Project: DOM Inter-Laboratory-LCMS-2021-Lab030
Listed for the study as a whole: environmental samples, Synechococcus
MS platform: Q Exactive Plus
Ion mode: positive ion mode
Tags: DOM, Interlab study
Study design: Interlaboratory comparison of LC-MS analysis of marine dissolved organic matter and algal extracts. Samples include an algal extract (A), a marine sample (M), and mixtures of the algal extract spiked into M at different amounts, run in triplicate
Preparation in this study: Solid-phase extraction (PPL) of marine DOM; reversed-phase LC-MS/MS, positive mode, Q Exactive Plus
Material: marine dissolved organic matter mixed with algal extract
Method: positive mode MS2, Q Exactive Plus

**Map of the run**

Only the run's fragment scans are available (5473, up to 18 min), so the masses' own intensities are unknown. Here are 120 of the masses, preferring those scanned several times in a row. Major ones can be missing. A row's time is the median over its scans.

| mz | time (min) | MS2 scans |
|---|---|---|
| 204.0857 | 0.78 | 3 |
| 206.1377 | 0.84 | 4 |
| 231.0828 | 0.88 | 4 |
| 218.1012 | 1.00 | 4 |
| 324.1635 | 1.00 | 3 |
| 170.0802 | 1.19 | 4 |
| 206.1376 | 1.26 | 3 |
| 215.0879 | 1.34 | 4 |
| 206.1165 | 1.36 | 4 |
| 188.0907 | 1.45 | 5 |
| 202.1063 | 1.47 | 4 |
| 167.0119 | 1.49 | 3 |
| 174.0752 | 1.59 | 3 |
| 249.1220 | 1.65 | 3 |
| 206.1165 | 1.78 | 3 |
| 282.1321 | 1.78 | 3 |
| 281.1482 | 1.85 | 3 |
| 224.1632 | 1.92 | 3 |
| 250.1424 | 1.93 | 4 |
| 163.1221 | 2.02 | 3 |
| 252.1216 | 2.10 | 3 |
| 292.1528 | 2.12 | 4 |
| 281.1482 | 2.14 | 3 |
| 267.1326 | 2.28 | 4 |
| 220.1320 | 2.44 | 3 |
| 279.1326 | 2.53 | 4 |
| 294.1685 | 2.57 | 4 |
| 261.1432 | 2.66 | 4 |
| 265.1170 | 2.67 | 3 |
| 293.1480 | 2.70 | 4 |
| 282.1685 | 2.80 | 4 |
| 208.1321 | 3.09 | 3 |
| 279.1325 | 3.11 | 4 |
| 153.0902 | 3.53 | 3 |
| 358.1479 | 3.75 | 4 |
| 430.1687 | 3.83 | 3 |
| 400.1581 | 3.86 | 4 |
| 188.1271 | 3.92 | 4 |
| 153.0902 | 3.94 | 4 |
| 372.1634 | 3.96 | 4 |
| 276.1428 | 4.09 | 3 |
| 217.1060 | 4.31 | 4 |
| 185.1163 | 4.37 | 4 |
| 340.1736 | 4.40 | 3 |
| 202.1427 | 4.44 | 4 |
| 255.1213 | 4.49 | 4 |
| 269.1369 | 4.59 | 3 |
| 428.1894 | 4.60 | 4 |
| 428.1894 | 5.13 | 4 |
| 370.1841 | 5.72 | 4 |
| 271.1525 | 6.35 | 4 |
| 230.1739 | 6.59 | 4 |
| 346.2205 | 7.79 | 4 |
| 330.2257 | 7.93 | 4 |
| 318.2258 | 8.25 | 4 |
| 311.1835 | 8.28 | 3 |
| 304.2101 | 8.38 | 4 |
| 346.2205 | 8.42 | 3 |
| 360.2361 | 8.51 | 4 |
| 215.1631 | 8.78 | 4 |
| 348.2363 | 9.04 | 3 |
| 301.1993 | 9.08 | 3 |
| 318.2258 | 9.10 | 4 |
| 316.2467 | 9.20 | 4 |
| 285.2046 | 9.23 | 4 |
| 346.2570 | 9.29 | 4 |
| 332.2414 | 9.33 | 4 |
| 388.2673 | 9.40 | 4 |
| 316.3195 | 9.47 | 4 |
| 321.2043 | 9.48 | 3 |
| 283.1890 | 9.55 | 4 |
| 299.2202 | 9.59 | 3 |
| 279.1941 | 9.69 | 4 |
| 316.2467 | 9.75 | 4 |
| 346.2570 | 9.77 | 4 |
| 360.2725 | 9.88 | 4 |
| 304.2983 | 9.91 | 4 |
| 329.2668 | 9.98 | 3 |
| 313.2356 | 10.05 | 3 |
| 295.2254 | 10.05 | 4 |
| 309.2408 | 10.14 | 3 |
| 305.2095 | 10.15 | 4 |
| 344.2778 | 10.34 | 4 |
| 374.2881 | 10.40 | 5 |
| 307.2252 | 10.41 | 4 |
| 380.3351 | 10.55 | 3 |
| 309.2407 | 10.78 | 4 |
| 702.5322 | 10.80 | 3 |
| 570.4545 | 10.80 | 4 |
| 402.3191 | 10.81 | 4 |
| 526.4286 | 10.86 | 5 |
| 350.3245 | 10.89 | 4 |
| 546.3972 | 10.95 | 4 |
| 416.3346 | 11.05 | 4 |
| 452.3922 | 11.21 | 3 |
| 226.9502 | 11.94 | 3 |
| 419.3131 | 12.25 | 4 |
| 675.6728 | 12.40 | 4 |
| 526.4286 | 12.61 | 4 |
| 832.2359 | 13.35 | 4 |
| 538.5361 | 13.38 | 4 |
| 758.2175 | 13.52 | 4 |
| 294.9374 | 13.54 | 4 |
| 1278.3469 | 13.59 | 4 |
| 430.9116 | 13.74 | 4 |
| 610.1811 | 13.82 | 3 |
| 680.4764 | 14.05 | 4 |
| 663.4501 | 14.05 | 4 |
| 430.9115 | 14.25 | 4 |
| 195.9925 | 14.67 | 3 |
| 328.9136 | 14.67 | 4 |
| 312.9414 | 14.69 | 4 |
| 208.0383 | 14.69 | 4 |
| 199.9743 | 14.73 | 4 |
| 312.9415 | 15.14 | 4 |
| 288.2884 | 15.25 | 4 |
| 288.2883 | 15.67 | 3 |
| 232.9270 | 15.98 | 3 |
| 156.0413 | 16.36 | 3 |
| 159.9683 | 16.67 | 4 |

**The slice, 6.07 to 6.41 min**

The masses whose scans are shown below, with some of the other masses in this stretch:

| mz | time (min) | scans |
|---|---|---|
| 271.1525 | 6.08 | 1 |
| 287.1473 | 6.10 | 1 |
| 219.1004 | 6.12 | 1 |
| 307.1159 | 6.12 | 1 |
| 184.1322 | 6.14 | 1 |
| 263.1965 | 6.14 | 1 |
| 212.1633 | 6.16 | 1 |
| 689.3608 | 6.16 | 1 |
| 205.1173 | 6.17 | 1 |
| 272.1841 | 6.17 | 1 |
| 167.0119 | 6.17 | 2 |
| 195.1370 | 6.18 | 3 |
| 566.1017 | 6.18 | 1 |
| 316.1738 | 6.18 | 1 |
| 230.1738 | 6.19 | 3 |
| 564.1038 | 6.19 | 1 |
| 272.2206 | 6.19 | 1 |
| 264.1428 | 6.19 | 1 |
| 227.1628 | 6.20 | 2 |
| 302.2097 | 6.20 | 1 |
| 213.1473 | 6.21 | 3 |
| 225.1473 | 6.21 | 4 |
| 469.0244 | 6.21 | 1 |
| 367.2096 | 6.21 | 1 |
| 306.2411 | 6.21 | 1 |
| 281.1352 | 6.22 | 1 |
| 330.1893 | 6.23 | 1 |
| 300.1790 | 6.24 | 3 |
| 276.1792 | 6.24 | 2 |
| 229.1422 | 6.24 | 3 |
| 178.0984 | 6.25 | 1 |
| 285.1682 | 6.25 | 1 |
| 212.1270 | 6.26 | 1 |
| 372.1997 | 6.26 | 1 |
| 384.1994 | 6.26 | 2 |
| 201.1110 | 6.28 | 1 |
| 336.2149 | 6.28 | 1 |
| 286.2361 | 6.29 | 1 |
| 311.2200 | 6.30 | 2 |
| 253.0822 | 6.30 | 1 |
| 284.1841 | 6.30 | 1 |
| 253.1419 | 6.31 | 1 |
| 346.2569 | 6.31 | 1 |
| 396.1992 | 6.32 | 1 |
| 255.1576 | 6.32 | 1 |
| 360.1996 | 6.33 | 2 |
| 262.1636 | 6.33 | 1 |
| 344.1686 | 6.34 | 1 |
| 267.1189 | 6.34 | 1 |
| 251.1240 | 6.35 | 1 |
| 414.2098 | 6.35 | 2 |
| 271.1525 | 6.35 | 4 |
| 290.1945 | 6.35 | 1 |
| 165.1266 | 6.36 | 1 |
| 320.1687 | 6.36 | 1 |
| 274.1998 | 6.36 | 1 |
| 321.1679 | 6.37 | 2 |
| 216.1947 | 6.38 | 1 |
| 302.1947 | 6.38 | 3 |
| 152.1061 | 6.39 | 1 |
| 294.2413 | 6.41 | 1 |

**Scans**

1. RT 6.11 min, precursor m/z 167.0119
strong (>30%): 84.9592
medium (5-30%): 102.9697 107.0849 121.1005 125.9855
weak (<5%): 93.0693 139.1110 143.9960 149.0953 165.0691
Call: Probably not a sample metabolite as such: calcium adduct ion, CaC5H7N2O2+.

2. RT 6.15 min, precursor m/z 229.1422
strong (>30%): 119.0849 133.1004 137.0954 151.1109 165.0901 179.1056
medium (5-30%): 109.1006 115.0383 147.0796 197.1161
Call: Likely formula C12H20O4 ([M+H]+, ion C12H21O4+).
Assigned peaks:
109.1006 C8H13+
115.0383 C5H7O3+
119.0849 C9H11+
133.1004 C10H13+
137.0954 C9H13O+ (C3H8O3 lost)
147.0796 C10H11O+
151.1109 C10H15O+ (C2H6O3 lost)
165.0901 C10H13O2+
179.1056 C11H15O2+
197.1161 C11H17O3+ (CH4O lost)

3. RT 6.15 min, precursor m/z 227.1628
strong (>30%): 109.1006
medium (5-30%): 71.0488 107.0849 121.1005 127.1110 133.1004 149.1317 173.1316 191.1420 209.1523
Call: Likely formula C13H22O3 ([M+H]+, ion C13H23O3+).
Assigned peaks:
71.0488 C4H7O+
107.0849 C8H11+
109.1006 C8H13+
121.1005 C9H13+
127.1110 C8H15O+
133.1004 C10H13+
149.1317 C11H17+ (C2H6O3 lost)
173.1316 C13H17+ (3 H2O lost)
191.1420 C13H19O+ (2 H2O lost)
209.1523 C13H21O2+ (H2O lost)

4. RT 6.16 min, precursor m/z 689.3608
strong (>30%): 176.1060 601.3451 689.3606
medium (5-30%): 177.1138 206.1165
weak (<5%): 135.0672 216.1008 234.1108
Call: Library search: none. Candidate ion formulas, none certain: C36H53N2O11+ 0.29.

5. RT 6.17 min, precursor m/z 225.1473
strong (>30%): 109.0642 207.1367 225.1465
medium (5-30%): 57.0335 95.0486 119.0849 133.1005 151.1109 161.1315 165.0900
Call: Likely formula C13H20O3 ([M+H]+, ion C13H21O3+).
Assigned peaks:
57.0335 C3H5O+
95.0486 C6H7O+
109.0642 C7H9O+
119.0849 C9H11+
133.1005 C10H13+ (C3H8O3 lost)
151.1109 C10H15O+ (C3H6O2 lost)
161.1315 C12H17+ (CH2O2 + H2O lost)
165.0900 C10H13O2+ (C3H8O lost)
207.1367 C13H19O2+ (H2O lost)
225.1465 C13H21O3+ precursor

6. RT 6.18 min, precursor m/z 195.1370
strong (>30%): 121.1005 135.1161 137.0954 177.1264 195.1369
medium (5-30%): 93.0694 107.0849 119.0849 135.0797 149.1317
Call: Ion formula C12H19O2+; adduct and structure open.
Assigned peaks:
93.0694 C7H9+
107.0849 C8H11+ (C4H8O2 lost)
119.0849 C9H11+ (C3H8O2 lost)
121.1005 C9H13+ (C3H6O2 lost)
135.0797 C9H11O+ (C3H8O lost)
135.1161 C10H15+ (C2H4O2 lost)
137.0954 C9H13O+ (C3H6O lost)
149.1317 C11H17+ (CH2O2 lost)
177.1264 C12H17O+ (H2O lost)
195.1369 C12H19O2+ precursor

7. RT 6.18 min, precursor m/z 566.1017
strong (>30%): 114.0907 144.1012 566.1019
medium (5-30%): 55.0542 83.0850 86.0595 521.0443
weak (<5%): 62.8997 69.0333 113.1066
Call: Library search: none. Formula: undetermined. Precursor loses C2H7N to 521.0443. By mass alone: 144.1012 C7H14NO2+, 114.0907 C6H12NO+, 86.0595 C4H8NO+, 83.0850 C6H11+, 55.0542 C4H7+.

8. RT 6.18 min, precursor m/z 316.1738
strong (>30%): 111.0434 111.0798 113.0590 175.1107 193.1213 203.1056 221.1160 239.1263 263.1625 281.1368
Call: Likely formula C15H22O6 ([M+NH4]+, ion C15H26NO6+).
Assigned peaks:
111.0434 C6H7O2+
111.0798 C7H11O+
113.0590 C6H9O2+
175.1107 C12H15O+
193.1213 C12H17O2+
203.1056 C13H15O2+
221.1160 C13H17O3+
239.1263 C13H19O4+ (C2H7NO2 lost)
281.1368 C15H21O5+ (H2O + NH3 lost)

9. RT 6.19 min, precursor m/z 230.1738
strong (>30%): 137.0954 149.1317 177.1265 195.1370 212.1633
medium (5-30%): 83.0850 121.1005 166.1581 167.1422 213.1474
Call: Ion formula C12H24NO3+; adduct and structure open.
Assigned peaks:
83.0850 C6H11+
121.1005 C9H13+
137.0954 C9H13O+
149.1317 C11H17+
166.1581 C11H20N+ (CH2O2 + H2O lost)
167.1422 C11H19O+ (CH5NO2 lost)
177.1265 C12H17O+ (2 H2O + NH3 lost)
195.1370 C12H19O2+ (H2O + NH3 lost)
212.1633 C12H22NO2+ (H2O lost)
213.1474 C12H21O3+ (NH3 lost)

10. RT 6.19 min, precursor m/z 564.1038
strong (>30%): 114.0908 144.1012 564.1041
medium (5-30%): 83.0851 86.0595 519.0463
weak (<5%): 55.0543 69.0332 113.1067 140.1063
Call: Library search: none. Formula: undetermined. By mass alone: 144.1012 C7H14NO2+, 114.0908 C6H12NO+, 86.0595 C4H8NO+, 83.0851 C6H11+.

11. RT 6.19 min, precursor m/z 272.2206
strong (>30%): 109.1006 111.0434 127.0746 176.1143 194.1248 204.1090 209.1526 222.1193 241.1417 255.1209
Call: Ion formula probably C15H30NO3+. Much of the strong signal is not assigned to this ion.

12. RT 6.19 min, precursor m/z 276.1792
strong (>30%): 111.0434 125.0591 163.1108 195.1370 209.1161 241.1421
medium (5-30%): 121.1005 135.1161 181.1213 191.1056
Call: Likely formula C13H22O5 ([M+NH4]+, ion C13H26NO5+).
Assigned peaks:
111.0434 C6H7O2+
121.1005 C9H13+
125.0591 C7H9O2+
135.1161 C10H15+
163.1108 C11H15O+
181.1213 C11H17O2+
191.1056 C12H15O2+
195.1370 C12H19O2+
209.1161 C12H17O3+
241.1421 C13H21O4+ (H2O + NH3 lost)

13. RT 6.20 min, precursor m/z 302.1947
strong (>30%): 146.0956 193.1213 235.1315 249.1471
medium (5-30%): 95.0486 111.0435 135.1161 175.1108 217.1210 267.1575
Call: Ion formula C15H28NO5+; adduct and structure open.
Assigned peaks:
95.0486 C6H7O+
111.0435 C6H7O2+
135.1161 C10H15+
175.1108 C12H15O+
193.1213 C12H17O2+
217.1210 C14H17O2+
235.1315 C14H19O3+
249.1471 C15H21O3+ (2 H2O + NH3 lost)
267.1575 C15H23O4+ (H2O + NH3 lost)

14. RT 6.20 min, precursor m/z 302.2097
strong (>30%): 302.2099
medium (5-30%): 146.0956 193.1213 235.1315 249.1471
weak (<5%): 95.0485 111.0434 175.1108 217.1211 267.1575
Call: Ion formula probably C19H28NO2+.

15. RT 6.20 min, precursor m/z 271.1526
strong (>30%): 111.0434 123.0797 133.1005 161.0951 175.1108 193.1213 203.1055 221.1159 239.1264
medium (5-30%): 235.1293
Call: Ion formula C14H23O5+; adduct and structure open.
Assigned peaks:
111.0434 C6H7O2+
123.0797 C8H11O+
133.1005 C10H13+
161.0951 C11H13O+
175.1108 C12H15O+
193.1213 C12H17O2+ (C2H6O3 lost)
203.1055 C13H15O2+
221.1159 C13H17O3+
239.1264 C13H19O4+ (CH4O lost)

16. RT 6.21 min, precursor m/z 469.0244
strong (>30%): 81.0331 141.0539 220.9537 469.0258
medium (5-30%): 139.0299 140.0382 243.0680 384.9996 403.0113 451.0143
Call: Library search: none. Candidate ion formulas, none certain: C19H19O8P2S+ 0.57. The first would be C19H18O8P2S as [M+H]+. Assuming C19H19O8P2S+: peaks explained: 451.0143 C19H17O7P2S+, 403.0113 C18H13O7P2+, 141.0539 C7H9O3+, 81.0331 C5H5O+. Precursor loses H2O to 451.0143.

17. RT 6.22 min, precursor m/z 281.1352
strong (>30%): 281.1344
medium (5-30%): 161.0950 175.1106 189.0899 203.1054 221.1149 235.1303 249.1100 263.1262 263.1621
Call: Appears at about the same time as scan 12, and together they fit one molecule, C13H22O5, as [M+NH4]+ there and [M+Na]+ here. So this ion is probably C13H22NaO5+.
Assigned peaks:
161.0950 C11H13O+
175.1106 C12H15O+
189.0899 C12H13O2+
203.1054 C13H15O2+
281.1344 C13H22NaO5+ precursor

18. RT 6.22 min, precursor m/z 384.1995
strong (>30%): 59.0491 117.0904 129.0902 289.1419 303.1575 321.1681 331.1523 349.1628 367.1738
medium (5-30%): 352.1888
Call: Likely formula C19H26O7 ([M+NH4]+, ion C19H30NO7+).
Assigned peaks:
59.0491 C3H7O+
117.0904 C6H13O2+
129.0902 C7H13O2+
289.1419 C17H21O4+
303.1575 C18H23O4+
321.1681 C18H25O5+ (CH5NO2 lost)
331.1523 C19H23O5+ (2 H2O + NH3 lost)
349.1628 C19H25O6+ (H2O + NH3 lost)
367.1738 C19H27O7+ (NH3 lost)

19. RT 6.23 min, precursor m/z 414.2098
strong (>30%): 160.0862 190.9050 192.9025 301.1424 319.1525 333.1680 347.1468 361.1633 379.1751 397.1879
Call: Ion formula C20H32NO8+; adduct and structure open. A better scan would help confirm this.
Assigned peaks:
301.1424 C18H21O4+
319.1525 C18H23O5+
333.1680 C19H25O5+
347.1468 C19H23O6+
361.1633 C20H25O6+ (2 H2O + NH3 lost)

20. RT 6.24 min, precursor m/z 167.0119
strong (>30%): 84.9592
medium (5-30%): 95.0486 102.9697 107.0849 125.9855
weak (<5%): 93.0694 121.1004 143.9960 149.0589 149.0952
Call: Reads as inorganic or metal-containing ion.

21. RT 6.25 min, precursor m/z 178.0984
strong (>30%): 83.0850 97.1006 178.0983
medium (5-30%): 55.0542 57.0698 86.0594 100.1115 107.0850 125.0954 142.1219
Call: [M+H]+ of C8H16ClNO; best candidate, uncertain: 8-chlorooctanamide, NC(=O)CCCCCCCCl. Class: Fatty Acyls.
Structure candidates for C8H16ClNO [M+H]+, most likely first:
8-chlorooctanamide, NC(=O)CCCCCCCCl: 0.62
something else: 0.38
Assigned peaks:
55.0542 C4H7+
57.0698 C4H9+
83.0850 C6H11+ (C2H6ClNO lost)
86.0594 C4H8NO+ (C4H9Cl lost)
97.1006 C7H13+ (CH4ClNO lost)
100.1115 C6H14N+ (C2H3ClO lost)
142.1219 C8H16NO+ (HCl lost)
178.0983 C8H17ClNO+ precursor

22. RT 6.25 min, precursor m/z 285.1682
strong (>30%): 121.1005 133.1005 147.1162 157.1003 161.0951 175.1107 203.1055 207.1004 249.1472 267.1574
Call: Ion formula C15H25O5+; adduct and structure open.
Assigned peaks:
121.1005 C9H13+
133.1005 C10H13+
147.1162 C11H15+
157.1003 C12H13+
175.1107 C12H15O+
203.1055 C13H15O2+
207.1004 C12H15O3+
249.1472 C15H21O3+ (2 H2O lost)
267.1574 C15H23O4+ (H2O lost)

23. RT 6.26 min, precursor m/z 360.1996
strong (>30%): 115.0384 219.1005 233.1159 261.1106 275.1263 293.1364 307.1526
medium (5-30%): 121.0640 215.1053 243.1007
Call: Likely formula C17H26O7 ([M+NH4]+, ion C17H30NO7+).
Assigned peaks:
115.0384 C5H7O3+
121.0640 C8H9O+
215.1053 C14H15O2+
233.1159 C14H17O3+
243.1007 C15H15O3+
261.1106 C15H17O4+
275.1263 C16H19O4+
293.1364 C16H21O5+
307.1526 C17H23O5+ (2 H2O + NH3 lost)

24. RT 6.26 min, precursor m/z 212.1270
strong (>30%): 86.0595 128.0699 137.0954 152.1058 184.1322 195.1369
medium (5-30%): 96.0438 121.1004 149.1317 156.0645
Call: Ion formula C11H18NO3+; adduct and structure open. Class: Carboxylic acids and derivatives.
Assigned peaks:
86.0595 C4H8NO+
96.0438 C5H6NO+
121.1004 C9H13+ (C2H5NO3 lost)
128.0699 C6H10NO2+ (C5H8O lost)
137.0954 C9H13O+ (C2H5NO2 lost)
152.1058 C9H14NO+ (C2H4O2 lost)
156.0645 C7H10NO3+ (C4H8 lost)
184.1322 C10H18NO2+ (CO lost)

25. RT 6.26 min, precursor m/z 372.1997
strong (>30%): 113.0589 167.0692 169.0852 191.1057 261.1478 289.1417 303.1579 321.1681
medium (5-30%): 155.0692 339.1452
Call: Likely formula C18H26O7 ([M+NH4]+, ion C18H30NO7+).
Assigned peaks:
113.0589 C6H9O2+
155.0692 C8H11O3+
167.0692 C9H11O3+
169.0852 C9H13O3+
191.1057 C12H15O2+
261.1478 C16H21O3+
289.1417 C17H21O4+

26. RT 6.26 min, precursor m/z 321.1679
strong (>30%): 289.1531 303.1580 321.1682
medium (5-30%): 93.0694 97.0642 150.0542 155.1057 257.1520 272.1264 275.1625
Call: Likely formula C18H24O5 ([M+H]+, ion C18H25O5+).
Assigned peaks:
93.0694 C7H9+
97.0642 C6H9O+
155.1057 C9H15O2+
257.1520 C17H21O2+ (CH2O2 + H2O lost)
275.1625 C17H23O3+ (CH2O2 lost)
303.1580 C18H23O4+ (H2O lost)
321.1682 C18H25O5+ precursor

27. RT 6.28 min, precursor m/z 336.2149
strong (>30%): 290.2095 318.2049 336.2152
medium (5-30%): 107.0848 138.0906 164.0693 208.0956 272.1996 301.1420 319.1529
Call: Ion formula C19H30NO4+; adduct and structure open.
Assigned peaks:
107.0848 C8H11+
138.0906 C8H12NO+
164.0693 C9H10NO2+
208.0956 C11H14NO3+
272.1996 C18H26NO+ (CH2O2 + H2O lost)
290.2095 C18H28NO2+ (CH2O2 lost)
318.2049 C19H28NO3+ (H2O lost)
336.2152 C19H30NO4+ precursor

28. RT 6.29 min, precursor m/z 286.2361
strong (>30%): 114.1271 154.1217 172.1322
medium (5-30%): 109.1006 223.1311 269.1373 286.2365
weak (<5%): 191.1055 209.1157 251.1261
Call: Ion formula C16H32NO3+; adduct and structure open.
Assigned peaks:
109.1006 C8H13+
114.1271 C7H16N+
154.1217 C9H16NO+
172.1322 C9H18NO2+
286.2365 C16H32NO3+ precursor

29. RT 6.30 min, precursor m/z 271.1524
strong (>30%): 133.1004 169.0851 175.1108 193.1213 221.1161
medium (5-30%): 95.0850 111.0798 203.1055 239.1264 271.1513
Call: Ion formula C14H23O5+; adduct and structure open.
Assigned peaks:
95.0850 C7H11+
111.0798 C7H11O+
133.1004 C10H13+
169.0851 C9H13O3+
175.1108 C12H15O+
193.1213 C12H17O2+ (C2H6O3 lost)
203.1055 C13H15O2+
221.1161 C13H17O3+
239.1264 C13H19O4+ (CH4O lost)
271.1513 C14H23O5+ precursor

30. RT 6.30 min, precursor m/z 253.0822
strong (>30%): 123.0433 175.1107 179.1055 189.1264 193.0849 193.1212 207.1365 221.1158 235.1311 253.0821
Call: Likely formula C11H18O4 ([M+K]+, ion C11H18KO4+). Another ion of the same compound would help confirm this.
Assigned peaks:
123.0433 C7H7O2+
179.1055 C11H15O2+
253.0821 C11H18KO4+ precursor

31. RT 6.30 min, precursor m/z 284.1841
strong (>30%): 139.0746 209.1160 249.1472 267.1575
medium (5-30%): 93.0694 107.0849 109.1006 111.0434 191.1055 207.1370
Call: Likely formula C15H22O4 ([M+NH4]+, ion C15H26NO4+).
Assigned peaks:
93.0694 C7H9+
107.0849 C8H11+
109.1006 C8H13+
111.0434 C6H7O2+
139.0746 C8H11O2+
191.1055 C12H15O2+
207.1370 C13H19O2+ (C2H7NO2 lost)
209.1160 C12H17O3+ (C3H9NO lost)
249.1472 C15H21O3+ (H2O + NH3 lost)
267.1575 C15H23O4+ (NH3 lost)

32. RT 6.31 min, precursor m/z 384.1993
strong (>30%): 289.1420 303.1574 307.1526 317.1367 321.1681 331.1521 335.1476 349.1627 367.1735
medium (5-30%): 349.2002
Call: Likely formula C19H26O7 ([M+NH4]+, ion C19H30NO7+).
Assigned peaks:
289.1420 C17H21O4+
303.1574 C18H23O4+
307.1526 C17H23O5+ (C2H7NO2 lost)
317.1367 C18H21O5+
321.1681 C18H25O5+ (CH5NO2 lost)
331.1521 C19H23O5+ (2 H2O + NH3 lost)
335.1476 C18H23O6+
349.1627 C19H25O6+ (H2O + NH3 lost)
367.1735 C19H27O7+ (NH3 lost)

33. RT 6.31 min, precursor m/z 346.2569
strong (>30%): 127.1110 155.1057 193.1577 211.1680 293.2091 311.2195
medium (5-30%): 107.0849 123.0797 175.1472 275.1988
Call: Likely formula C18H32O5 ([M+NH4]+, ion C18H36NO5+).
Assigned peaks:
107.0849 C8H11+
123.0797 C8H11O+
127.1110 C8H15O+
155.1057 C9H15O2+
175.1472 C13H19+
211.1680 C13H23O2+
275.1988 C18H27O2+
293.2091 C18H29O3+ (2 H2O + NH3 lost)
311.2195 C18H31O4+ (H2O + NH3 lost)

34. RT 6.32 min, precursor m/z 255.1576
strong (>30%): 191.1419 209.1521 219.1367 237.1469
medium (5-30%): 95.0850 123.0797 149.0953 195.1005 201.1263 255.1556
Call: Ion formula C14H23O4+; adduct and structure open.
Assigned peaks:
95.0850 C7H11+
123.0797 C8H11O+
149.0953 C10H13O+
191.1419 C13H19O+ (CH2O2 + H2O lost)
195.1005 C11H15O3+ (C3H8O lost)
201.1263 C14H17O+ (3 H2O lost)
209.1521 C13H21O2+ (CH2O2 lost)
219.1367 C14H19O2+ (2 H2O lost)
237.1469 C14H21O3+ (H2O lost)
255.1556 C14H23O4+ precursor

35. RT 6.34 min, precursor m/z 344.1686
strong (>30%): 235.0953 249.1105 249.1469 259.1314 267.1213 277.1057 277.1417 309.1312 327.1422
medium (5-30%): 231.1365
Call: Likely formula C16H22O7 ([M+NH4]+, ion C16H26NO7+).
Assigned peaks:
231.1365 C15H19O2+
235.0953 C13H15O4+
249.1105 C14H17O4+
249.1469 C15H21O3+ (CH5NO4 lost)
267.1213 C14H19O5+ (C2H7NO2 lost)
277.1057 C15H17O5+
309.1312 C16H21O6+ (H2O + NH3 lost)
327.1422 C16H23O7+ (NH3 lost)

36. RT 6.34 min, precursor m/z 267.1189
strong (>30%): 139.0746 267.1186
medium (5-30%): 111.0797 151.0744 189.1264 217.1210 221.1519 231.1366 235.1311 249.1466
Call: Ion formula probably C12H20NaO5+.
Assigned peaks:
111.0797 C7H11O+
139.0746 C8H11O2+
151.0744 C9H11O2+
267.1186 C12H20NaO5+ precursor

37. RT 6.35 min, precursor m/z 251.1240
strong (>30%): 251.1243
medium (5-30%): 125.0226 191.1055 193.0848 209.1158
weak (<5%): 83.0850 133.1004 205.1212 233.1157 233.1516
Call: Likely formula C12H20O4 ([M+Na]+, ion C12H20NaO4+). Another ion of the same compound would help confirm this.
Assigned peaks:
83.0850 C6H11+
125.0226 C6H5O3+
133.1004 C10H13+
191.1055 C12H15O2+
209.1158 C12H17O3+
251.1243 C12H20NaO4+ precursor

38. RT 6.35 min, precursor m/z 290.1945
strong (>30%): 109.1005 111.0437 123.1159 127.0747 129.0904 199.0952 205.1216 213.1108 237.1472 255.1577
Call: Likely formula C14H24O5 ([M+NH4]+, ion C14H28NO5+).
Assigned peaks:
109.1005 C8H13+
111.0437 C6H7O2+
123.1159 C9H15+
127.0747 C7H11O2+
129.0904 C7H13O2+
205.1216 C13H17O2+
213.1108 C11H17O4+
237.1472 C14H21O3+ (2 H2O + NH3 lost)
255.1577 C14H23O4+ (H2O + NH3 lost)

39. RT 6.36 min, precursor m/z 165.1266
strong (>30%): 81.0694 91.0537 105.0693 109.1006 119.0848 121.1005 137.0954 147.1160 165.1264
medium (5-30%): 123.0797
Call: Ion formula C11H17O+; adduct and structure open. May be an in-source fragment.
Assigned peaks:
81.0694 C6H9+ (C5H8O lost)
91.0537 C7H7+ (C4H10O lost)
105.0693 C8H9+ (C3H8O lost)
109.1006 C8H13+ (C3H4O lost)
119.0848 C9H11+ (C2H6O lost)
121.1005 C9H13+ (C2H4O lost)
123.0797 C8H11O+ (C3H6 lost)
137.0954 C9H13O+ (C2H4 lost)
147.1160 C11H15+ (H2O lost)
165.1264 C11H17O+ precursor

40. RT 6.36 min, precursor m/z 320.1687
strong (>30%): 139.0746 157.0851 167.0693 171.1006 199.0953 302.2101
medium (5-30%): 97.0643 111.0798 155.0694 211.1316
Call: Likely formula C14H22O7 ([M+NH4]+, ion C14H26NO7+).
Assigned peaks:
97.0643 C6H9O+
111.0798 C7H11O+
139.0746 C8H11O2+
155.0694 C8H11O3+
157.0851 C8H13O3+
167.0693 C9H11O3+
171.1006 C9H15O3+
199.0953 C10H15O4+
211.1316 C12H19O3+

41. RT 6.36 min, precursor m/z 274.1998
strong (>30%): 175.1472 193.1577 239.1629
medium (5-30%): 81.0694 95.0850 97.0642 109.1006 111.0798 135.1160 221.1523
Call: Likely formula C14H24O4 ([M+NH4]+, ion C14H28NO4+).
Assigned peaks:
81.0694 C6H9+
95.0850 C7H11+
97.0642 C6H9O+
109.1006 C8H13+
111.0798 C7H11O+
135.1160 C10H15+
175.1472 C13H19+
193.1577 C13H21O+
221.1523 C14H21O2+ (2 H2O + NH3 lost)
239.1629 C14H23O3+ (H2O + NH3 lost)

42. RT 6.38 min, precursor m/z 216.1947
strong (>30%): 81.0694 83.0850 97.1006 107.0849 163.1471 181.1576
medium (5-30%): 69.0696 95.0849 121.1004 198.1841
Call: Ion formula C12H26NO2+; adduct and structure open.
Assigned peaks:
69.0696 C5H9+
81.0694 C6H9+
83.0850 C6H11+
95.0849 C7H11+
97.1006 C7H13+
107.0849 C8H11+
121.1004 C9H13+
163.1471 C12H19+ (2 H2O + NH3 lost)
181.1576 C12H21O+ (H2O + NH3 lost)
198.1841 C12H24NO+ (H2O lost)

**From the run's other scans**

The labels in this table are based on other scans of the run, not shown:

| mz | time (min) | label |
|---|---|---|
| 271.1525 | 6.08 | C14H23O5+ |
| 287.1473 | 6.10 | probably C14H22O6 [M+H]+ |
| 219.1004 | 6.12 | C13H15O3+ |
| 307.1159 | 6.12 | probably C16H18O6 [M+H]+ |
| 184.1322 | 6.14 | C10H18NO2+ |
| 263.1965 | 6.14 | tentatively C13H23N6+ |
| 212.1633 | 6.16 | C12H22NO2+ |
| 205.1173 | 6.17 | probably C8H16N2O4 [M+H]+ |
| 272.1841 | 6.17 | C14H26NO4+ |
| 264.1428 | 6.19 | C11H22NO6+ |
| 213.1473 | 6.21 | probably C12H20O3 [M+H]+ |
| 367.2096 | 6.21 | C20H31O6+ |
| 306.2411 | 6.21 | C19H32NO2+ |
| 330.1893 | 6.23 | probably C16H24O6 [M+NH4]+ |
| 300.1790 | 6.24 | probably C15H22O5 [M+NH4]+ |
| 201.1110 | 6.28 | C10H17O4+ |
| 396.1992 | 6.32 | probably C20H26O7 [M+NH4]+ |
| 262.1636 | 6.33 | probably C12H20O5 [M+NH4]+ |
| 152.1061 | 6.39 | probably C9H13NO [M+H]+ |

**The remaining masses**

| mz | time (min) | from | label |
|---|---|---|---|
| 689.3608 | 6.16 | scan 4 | unassigned |
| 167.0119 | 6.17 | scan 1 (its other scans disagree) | probably a calcium adduct ion |
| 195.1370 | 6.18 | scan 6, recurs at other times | C12H19O2+ (perhaps background, or a peak's tail) |
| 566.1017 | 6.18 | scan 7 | unassigned |
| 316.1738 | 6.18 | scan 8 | probably C15H22O6 [M+NH4]+ |
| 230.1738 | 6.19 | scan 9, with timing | probably [M+NH4]+ of the molecule that gives 213.1473 (C12H20O3) |
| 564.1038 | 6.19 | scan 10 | unassigned |
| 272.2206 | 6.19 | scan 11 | tentatively C15H30NO3+ (the spectrum may be mixed) |
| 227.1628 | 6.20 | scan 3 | probably C13H22O3 [M+H]+ |
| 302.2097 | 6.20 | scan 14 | tentatively C19H28NO2+ |
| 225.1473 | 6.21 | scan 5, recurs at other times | probably C13H20O3 [M+H]+ (perhaps background, or a peak's tail) |
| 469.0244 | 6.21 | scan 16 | unassigned |
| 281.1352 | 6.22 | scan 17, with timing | probably [M+Na]+ of the molecule that gives 276.1792 (C13H22O5) |
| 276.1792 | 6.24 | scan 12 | probably C13H22O5 [M+NH4]+ |
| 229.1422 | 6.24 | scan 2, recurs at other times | probably C12H20O4 [M+H]+ (perhaps background, or a peak's tail) |
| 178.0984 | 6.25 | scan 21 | tentatively 8-chlorooctanamide, C8H16ClNO [M+H]+ |
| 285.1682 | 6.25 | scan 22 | C15H25O5+ |
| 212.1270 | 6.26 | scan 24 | C11H18NO3+ |
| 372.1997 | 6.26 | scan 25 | probably C18H26O7 [M+NH4]+ |
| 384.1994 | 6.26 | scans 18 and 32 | probably C19H26O7 [M+NH4]+ |
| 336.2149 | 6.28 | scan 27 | C19H30NO4+ |
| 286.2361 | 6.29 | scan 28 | C16H32NO3+ |
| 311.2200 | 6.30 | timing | probably [M+H-H2O]+ of the molecule that gives 346.2569 (C18H32O5) |
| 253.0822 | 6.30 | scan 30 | probably C11H18O4 [M+K]+ |
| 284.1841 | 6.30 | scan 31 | probably C15H22O4 [M+NH4]+ |
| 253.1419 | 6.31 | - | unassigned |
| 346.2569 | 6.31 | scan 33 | probably C18H32O5 [M+NH4]+ |
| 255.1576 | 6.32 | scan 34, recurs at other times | C14H23O4+ (perhaps background, or a peak's tail) |
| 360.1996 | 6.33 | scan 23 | probably C17H26O7 [M+NH4]+ |
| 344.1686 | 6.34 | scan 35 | probably C16H22O7 [M+NH4]+ |
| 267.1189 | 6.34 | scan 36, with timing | probably [M+Na]+ of the molecule that gives 262.1636 (C12H20O5) |
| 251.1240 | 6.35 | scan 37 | probably C12H20O4 [M+Na]+ |
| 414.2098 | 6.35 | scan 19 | probably C20H32NO8+ |
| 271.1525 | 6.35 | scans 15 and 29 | C14H23O5+ |
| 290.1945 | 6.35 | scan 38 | probably C14H24O5 [M+NH4]+ |
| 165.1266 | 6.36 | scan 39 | C11H17O+ |
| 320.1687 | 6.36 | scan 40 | probably C14H22O7 [M+NH4]+ |
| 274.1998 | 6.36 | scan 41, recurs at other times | probably C14H24O4 [M+NH4]+ (perhaps background, or a peak's tail) |
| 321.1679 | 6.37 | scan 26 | probably C18H24O5 [M+H]+ |
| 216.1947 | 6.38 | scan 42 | C12H26NO2+ |
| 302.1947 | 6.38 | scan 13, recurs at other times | C15H28NO5+ (perhaps background, or a peak's tail) |
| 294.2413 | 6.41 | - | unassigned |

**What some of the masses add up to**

- At 6.21 min, 2 masses probably come from one molecule, C12H20O3: 213.1473 [M+H]+ and 230.1738 [M+NH4]+.
- At 6.24 min, 2 masses probably come from one molecule, C13H22O5: 276.1792 [M+NH4]+ and 281.1352 [M+Na]+.
- At 6.31 min, 2 masses probably come from one molecule, C18H32O5: 346.2569 [M+NH4]+ and 311.2200 [M+H-H2O]+.
- At 6.33 min, 2 masses probably come from one molecule, C12H20O5: 262.1636 [M+NH4]+ and 267.1189 [M+Na]+.